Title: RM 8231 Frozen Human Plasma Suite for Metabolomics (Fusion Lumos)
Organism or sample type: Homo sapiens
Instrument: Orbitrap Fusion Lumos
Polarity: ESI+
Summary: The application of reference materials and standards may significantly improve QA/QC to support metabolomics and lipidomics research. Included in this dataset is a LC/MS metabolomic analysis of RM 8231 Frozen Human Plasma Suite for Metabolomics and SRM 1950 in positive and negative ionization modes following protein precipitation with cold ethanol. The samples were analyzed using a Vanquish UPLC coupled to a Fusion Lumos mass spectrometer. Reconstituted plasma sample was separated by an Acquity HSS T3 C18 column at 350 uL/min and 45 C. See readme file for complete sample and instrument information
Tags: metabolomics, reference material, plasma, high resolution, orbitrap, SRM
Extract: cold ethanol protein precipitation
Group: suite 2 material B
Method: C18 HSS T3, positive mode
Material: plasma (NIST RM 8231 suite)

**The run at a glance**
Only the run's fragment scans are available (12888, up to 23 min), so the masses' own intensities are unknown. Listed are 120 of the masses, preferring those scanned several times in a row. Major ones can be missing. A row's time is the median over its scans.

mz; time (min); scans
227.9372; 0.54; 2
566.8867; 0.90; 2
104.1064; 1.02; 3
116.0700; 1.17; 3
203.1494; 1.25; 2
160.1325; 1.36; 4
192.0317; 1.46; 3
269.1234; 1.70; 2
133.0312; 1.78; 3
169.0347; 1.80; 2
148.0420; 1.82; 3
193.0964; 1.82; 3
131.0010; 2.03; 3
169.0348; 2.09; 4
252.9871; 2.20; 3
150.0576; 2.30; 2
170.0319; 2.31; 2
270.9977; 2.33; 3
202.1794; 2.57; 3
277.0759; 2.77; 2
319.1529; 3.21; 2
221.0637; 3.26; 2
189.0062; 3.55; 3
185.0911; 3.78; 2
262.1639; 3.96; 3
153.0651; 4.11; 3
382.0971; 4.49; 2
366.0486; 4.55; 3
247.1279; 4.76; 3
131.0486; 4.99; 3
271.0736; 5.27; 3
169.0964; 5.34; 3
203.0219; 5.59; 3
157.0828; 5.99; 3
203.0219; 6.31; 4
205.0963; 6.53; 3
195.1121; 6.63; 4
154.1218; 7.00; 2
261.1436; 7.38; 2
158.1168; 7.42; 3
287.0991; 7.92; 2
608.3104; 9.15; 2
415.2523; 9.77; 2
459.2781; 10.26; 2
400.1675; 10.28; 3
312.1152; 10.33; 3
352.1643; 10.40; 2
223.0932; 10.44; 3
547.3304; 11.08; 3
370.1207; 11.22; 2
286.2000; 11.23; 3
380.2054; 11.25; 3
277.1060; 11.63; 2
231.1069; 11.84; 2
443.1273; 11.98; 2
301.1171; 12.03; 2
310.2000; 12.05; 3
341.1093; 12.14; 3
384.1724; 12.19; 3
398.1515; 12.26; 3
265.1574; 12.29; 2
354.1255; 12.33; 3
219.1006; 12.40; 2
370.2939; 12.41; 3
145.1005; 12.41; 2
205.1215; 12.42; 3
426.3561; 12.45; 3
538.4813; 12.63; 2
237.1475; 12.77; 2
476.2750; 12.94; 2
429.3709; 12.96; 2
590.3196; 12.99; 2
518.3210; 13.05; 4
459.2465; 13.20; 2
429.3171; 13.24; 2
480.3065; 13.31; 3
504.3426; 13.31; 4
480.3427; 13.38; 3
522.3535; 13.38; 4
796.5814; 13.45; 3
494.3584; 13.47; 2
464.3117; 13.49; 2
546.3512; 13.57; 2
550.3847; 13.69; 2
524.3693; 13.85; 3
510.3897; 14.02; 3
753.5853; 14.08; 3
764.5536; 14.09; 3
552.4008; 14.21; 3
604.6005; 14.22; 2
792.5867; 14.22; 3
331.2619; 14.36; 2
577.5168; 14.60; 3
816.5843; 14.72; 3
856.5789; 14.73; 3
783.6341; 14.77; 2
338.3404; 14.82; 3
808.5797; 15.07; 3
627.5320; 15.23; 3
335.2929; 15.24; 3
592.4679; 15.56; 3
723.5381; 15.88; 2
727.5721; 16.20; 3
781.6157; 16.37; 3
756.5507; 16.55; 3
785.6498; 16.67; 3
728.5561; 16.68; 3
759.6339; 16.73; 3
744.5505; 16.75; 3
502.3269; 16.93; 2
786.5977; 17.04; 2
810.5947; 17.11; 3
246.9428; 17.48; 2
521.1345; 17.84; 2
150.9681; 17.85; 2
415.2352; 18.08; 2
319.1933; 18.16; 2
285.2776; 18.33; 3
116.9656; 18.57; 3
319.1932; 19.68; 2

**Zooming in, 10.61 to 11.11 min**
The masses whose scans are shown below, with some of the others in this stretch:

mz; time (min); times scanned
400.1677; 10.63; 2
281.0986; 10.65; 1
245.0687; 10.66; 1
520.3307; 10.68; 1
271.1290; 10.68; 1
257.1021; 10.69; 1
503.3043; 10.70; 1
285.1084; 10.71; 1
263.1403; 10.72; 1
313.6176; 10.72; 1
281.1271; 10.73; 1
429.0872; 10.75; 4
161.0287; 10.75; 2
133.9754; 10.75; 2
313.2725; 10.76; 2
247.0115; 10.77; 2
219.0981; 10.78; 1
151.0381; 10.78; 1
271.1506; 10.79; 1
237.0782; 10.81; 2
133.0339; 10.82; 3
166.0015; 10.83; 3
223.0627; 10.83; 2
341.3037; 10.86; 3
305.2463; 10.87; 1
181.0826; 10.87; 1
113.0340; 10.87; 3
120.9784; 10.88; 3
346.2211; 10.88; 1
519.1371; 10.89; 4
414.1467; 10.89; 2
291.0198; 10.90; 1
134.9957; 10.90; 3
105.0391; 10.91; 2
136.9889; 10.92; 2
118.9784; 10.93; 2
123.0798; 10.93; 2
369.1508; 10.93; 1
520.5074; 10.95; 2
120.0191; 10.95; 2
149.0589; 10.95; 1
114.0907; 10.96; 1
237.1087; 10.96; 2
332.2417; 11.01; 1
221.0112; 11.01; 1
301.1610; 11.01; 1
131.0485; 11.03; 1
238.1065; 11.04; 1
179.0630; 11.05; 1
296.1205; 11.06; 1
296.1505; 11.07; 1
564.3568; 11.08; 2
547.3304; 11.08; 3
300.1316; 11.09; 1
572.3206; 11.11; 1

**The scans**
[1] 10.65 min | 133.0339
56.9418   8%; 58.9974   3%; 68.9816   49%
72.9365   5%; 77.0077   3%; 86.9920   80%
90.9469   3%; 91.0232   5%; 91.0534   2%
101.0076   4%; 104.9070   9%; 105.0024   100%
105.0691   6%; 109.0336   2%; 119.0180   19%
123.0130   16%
Likely magnesium adduct ion: MgC3H9O4+.

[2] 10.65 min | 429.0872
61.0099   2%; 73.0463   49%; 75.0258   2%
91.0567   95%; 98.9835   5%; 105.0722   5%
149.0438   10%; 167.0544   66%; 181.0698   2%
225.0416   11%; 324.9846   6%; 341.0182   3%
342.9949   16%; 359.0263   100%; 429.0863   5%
Likely siloxane background ion.

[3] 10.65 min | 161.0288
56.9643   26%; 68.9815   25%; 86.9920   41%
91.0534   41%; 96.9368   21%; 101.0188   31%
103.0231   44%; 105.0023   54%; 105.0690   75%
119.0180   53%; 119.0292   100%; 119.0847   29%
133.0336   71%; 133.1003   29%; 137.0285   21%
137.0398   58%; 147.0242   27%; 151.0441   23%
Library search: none. No confident formula. Losses from the precursor: CO to 133.0336, C2H2O to 119.0180.

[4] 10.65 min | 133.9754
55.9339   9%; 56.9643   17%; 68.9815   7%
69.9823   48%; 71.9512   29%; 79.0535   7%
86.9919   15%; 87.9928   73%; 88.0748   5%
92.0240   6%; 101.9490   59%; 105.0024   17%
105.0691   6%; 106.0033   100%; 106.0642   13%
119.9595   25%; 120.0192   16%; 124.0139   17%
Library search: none. No confident formula. Losses from the precursor: CH4O to 101.9490.

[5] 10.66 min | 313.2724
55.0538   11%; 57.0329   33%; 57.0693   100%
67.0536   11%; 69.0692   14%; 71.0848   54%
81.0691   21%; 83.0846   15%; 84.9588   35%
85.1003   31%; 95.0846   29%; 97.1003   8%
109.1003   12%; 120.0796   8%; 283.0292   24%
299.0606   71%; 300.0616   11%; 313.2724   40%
A weak lead: MG 16:0, C19H38O4, [M+H-H2O]+.

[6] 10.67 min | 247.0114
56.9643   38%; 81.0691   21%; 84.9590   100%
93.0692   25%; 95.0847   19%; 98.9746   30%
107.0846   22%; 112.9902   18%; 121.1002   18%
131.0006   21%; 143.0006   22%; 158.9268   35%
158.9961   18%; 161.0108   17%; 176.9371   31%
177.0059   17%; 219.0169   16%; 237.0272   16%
Likely calcium adduct ion: CaC7H11O7+.

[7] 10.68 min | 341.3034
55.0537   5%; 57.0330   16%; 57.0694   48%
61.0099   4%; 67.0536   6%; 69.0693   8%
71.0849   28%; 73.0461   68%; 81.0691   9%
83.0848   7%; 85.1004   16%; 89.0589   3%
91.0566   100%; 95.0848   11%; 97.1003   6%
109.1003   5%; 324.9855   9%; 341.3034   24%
Ion formula C21H41O3+; adduct and structure open. Some main peaks are unassigned, so the spectrum may be mixed.

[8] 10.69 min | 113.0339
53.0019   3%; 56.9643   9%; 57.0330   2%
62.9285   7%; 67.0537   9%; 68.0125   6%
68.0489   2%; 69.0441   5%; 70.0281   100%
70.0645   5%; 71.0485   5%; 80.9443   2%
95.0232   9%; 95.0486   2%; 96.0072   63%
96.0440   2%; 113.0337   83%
[M+H]+ of C4H4N2O2; best candidate, uncertain: Uracil, O=c1cc[nH]c(=O)[nH]1.
Ranked candidates for C4H4N2O2 [M+H]+:
  Uracil, O=c1cc[nH]c(=O)[nH]1, p=61%
  not listed, p=39%

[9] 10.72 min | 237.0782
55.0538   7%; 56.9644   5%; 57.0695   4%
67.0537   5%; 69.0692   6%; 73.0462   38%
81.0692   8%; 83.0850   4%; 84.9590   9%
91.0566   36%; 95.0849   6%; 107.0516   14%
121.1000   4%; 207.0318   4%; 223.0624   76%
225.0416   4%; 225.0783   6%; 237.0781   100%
Likely siloxane background ion.

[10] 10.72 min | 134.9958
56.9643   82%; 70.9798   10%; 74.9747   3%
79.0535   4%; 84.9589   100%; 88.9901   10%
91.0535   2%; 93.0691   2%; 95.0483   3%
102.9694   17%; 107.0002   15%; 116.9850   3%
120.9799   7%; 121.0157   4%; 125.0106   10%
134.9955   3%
Likely calcium adduct ion: CaC2H7O4+.

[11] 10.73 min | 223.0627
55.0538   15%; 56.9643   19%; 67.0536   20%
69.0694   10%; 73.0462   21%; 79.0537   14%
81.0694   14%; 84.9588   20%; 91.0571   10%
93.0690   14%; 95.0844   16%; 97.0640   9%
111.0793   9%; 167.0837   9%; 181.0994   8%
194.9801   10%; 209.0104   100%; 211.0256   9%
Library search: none. No confident formula. Low-mass fragments fit 95.0844 C7H11+, 93.0690 C7H9+, 79.0537 C6H7+, 67.0536 C5H7+, 55.0538 C4H7+.

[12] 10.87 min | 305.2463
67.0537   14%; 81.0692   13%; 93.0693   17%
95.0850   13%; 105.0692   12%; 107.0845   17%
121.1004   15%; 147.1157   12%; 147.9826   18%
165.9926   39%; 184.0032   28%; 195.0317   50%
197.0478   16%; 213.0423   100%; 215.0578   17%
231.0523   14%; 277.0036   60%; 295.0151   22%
Best ion formula, uncertain: C20H33O2+. Some main peaks are unassigned, so the spectrum may be mixed.

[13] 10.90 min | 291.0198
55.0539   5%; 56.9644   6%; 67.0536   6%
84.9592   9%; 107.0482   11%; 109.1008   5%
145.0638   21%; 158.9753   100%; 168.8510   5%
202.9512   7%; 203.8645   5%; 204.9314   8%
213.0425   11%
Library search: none. No confident formula. Low-mass fragments fit 67.0536 C5H7+, 55.0539 C4H7+.

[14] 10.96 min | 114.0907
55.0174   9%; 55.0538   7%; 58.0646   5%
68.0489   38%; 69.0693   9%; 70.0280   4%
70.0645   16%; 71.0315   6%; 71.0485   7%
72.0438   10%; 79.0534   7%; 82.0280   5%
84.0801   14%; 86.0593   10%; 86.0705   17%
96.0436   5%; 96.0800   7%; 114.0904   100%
Likely formula C6H11NO ([M+H]+, ion C6H12NO+).
Ranked candidates for C6H11NO [M+H]+:
  Caprolactam, OC1=NCCCCC1, p=33%
  2-imino-4-methylpentanal, CC(C)CC(=N)C=O, p=5%
  2-iminohexanal, CCCCC(=N)C=O, p=5%
  not listed, p=57%

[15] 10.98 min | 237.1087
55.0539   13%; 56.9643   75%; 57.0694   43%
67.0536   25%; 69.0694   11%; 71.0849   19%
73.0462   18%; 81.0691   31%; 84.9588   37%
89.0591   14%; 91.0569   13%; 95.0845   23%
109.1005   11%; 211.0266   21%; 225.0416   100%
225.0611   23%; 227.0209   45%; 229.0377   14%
Likely siloxane background ion. A better scan would help confirm this.

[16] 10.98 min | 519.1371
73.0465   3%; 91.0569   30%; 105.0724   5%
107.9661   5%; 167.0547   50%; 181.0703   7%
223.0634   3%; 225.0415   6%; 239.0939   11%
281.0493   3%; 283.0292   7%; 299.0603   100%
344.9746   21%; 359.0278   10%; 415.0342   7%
Likely siloxane background ion.

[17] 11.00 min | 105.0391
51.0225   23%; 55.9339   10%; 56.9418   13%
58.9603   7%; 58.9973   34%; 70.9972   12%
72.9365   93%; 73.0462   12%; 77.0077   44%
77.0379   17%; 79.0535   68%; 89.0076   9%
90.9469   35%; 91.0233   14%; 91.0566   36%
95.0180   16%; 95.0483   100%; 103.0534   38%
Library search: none. No confident formula. Losses from the precursor: C2H4 to 77.0077, C2H6O to 58.9973.

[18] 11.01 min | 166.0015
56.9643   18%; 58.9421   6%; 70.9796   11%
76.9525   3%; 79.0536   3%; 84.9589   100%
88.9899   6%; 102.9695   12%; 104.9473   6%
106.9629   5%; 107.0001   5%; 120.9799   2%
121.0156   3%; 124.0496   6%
Likely inorganic or metal-containing ion.

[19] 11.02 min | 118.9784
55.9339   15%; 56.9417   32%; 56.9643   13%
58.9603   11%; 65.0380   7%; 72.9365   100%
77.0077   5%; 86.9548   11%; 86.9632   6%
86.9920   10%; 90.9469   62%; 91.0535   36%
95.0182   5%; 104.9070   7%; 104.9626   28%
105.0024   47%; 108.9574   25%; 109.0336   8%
Likely inorganic or metal-containing ion.

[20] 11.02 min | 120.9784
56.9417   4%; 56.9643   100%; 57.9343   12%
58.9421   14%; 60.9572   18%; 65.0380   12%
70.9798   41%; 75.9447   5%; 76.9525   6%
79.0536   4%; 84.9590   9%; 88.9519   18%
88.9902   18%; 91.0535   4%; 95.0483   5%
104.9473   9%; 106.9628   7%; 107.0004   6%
Likely inorganic or metal-containing ion. A better scan would help confirm this.

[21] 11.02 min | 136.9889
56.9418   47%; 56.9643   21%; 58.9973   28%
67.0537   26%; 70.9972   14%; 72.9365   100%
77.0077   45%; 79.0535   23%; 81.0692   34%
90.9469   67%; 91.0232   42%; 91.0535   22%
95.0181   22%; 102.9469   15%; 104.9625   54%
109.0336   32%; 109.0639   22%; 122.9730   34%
Likely iron adduct ion: FeC2H9O3+.

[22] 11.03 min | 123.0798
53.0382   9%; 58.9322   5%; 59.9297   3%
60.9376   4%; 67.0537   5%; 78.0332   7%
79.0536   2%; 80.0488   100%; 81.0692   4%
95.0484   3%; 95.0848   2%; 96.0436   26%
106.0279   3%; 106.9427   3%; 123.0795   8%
Best ion formula, uncertain: C8H11O+. This ion alone may not settle the call. Some main peaks are unassigned, so the spectrum may be mixed.

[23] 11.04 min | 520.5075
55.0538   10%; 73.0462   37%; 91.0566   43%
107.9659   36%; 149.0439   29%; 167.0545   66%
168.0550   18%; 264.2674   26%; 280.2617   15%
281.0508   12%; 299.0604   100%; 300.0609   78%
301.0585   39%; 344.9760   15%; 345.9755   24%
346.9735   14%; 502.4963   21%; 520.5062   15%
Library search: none. No confident formula. Losses from the precursor: H2O to 502.4963. Low-mass fragments fit 55.0538 C4H7+.

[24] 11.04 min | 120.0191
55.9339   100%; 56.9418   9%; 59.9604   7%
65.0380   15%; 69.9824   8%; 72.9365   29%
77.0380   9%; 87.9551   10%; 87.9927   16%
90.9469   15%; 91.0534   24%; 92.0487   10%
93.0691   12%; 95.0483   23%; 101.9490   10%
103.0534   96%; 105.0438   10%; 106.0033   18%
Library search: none. No confident formula. Losses from the precursor: CH4O to 87.9927. Low-mass fragments fit 65.0380 C5H5+.

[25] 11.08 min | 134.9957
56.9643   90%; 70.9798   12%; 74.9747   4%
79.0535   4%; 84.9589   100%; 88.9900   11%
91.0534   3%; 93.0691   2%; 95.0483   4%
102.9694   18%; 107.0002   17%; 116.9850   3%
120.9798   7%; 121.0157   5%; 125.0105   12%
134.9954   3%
Likely calcium adduct ion: CaC2H7O4+.

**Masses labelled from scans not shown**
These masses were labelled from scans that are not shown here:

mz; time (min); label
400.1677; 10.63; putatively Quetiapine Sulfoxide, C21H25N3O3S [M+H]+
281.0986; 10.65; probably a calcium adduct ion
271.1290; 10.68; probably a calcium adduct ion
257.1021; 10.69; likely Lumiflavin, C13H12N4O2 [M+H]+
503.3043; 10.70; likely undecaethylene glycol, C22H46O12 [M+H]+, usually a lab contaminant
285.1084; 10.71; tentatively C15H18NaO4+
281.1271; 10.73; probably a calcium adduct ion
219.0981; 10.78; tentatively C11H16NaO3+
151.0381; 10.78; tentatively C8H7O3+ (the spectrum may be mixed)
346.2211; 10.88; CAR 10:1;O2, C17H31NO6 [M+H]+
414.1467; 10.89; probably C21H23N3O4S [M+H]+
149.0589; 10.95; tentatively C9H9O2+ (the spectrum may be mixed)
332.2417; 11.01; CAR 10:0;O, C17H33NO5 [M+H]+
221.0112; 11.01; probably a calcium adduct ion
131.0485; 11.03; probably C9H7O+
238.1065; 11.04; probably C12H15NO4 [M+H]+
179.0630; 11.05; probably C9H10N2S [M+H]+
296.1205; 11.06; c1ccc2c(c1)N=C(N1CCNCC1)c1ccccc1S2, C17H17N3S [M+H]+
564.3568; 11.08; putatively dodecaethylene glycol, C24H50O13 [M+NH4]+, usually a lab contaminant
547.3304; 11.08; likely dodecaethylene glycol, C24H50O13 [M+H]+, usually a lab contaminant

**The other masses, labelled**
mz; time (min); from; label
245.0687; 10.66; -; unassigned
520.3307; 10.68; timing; probably [M+NH4]+ of the molecule that gives 503.3043 (likely undecaethylene glycol), usually a lab contaminant
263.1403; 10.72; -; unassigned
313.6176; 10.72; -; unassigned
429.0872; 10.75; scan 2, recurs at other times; probably a siloxane background ion (perhaps background, or a peak's tail)
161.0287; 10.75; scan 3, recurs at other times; unassigned (perhaps background, or a peak's tail)
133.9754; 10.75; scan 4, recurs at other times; unassigned (perhaps background, or a peak's tail)
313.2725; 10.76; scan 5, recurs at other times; tentatively MG 16:0, C19H38O4 [M+H-H2O]+ (perhaps background, or a peak's tail)
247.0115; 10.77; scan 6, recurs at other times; probably a calcium adduct ion (perhaps background, or a peak's tail)
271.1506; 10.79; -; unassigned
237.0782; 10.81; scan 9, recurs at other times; probably a siloxane background ion (perhaps background, or a peak's tail)
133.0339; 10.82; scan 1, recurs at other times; probably a magnesium adduct ion (perhaps background, or a peak's tail)
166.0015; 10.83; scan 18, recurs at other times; probably an inorganic or metal-containing ion (perhaps background, or a peak's tail)
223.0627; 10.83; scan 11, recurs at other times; unassigned (perhaps background, or a peak's tail)
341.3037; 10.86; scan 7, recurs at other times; probably C21H41O3+ (the spectrum may be mixed) (perhaps background, or a peak's tail)
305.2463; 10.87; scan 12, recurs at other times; tentatively C20H33O2+ (the spectrum may be mixed) (perhaps background, or a peak's tail)
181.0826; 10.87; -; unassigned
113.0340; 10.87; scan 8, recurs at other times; tentatively Uracil, C4H4N2O2 [M+H]+ (perhaps background, or a peak's tail)
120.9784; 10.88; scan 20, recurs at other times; probably an inorganic or metal-containing ion (perhaps background, or a peak's tail)
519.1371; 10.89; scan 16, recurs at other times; probably a siloxane background ion (perhaps background, or a peak's tail)
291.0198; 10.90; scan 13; unassigned
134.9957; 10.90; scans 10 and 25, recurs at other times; probably a calcium adduct ion (perhaps background, or a peak's tail)
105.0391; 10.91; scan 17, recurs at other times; unassigned (perhaps background, or a peak's tail)
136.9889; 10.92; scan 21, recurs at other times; probably an iron adduct ion (perhaps background, or a peak's tail)
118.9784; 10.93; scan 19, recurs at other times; probably an inorganic or metal-containing ion (perhaps background, or a peak's tail)
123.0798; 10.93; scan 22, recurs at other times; tentatively C8H11O+ (the spectrum may be mixed) (perhaps background, or a peak's tail)
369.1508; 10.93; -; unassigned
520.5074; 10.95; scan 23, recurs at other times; unassigned (perhaps background, or a peak's tail)
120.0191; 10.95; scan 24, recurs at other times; unassigned (perhaps background, or a peak's tail)
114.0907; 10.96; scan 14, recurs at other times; probably C6H11NO [M+H]+ (perhaps background, or a peak's tail)
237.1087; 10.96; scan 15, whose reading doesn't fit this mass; unassigned
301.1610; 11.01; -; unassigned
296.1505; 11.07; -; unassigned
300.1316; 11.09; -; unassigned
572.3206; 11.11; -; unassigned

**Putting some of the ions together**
- At 10.70 min, 2 masses probably come from one molecule, likely undecaethylene glycol (C22H46O12), usually a lab contaminant: 503.3043 [M+H]+ and 520.3307 [M+NH4]+.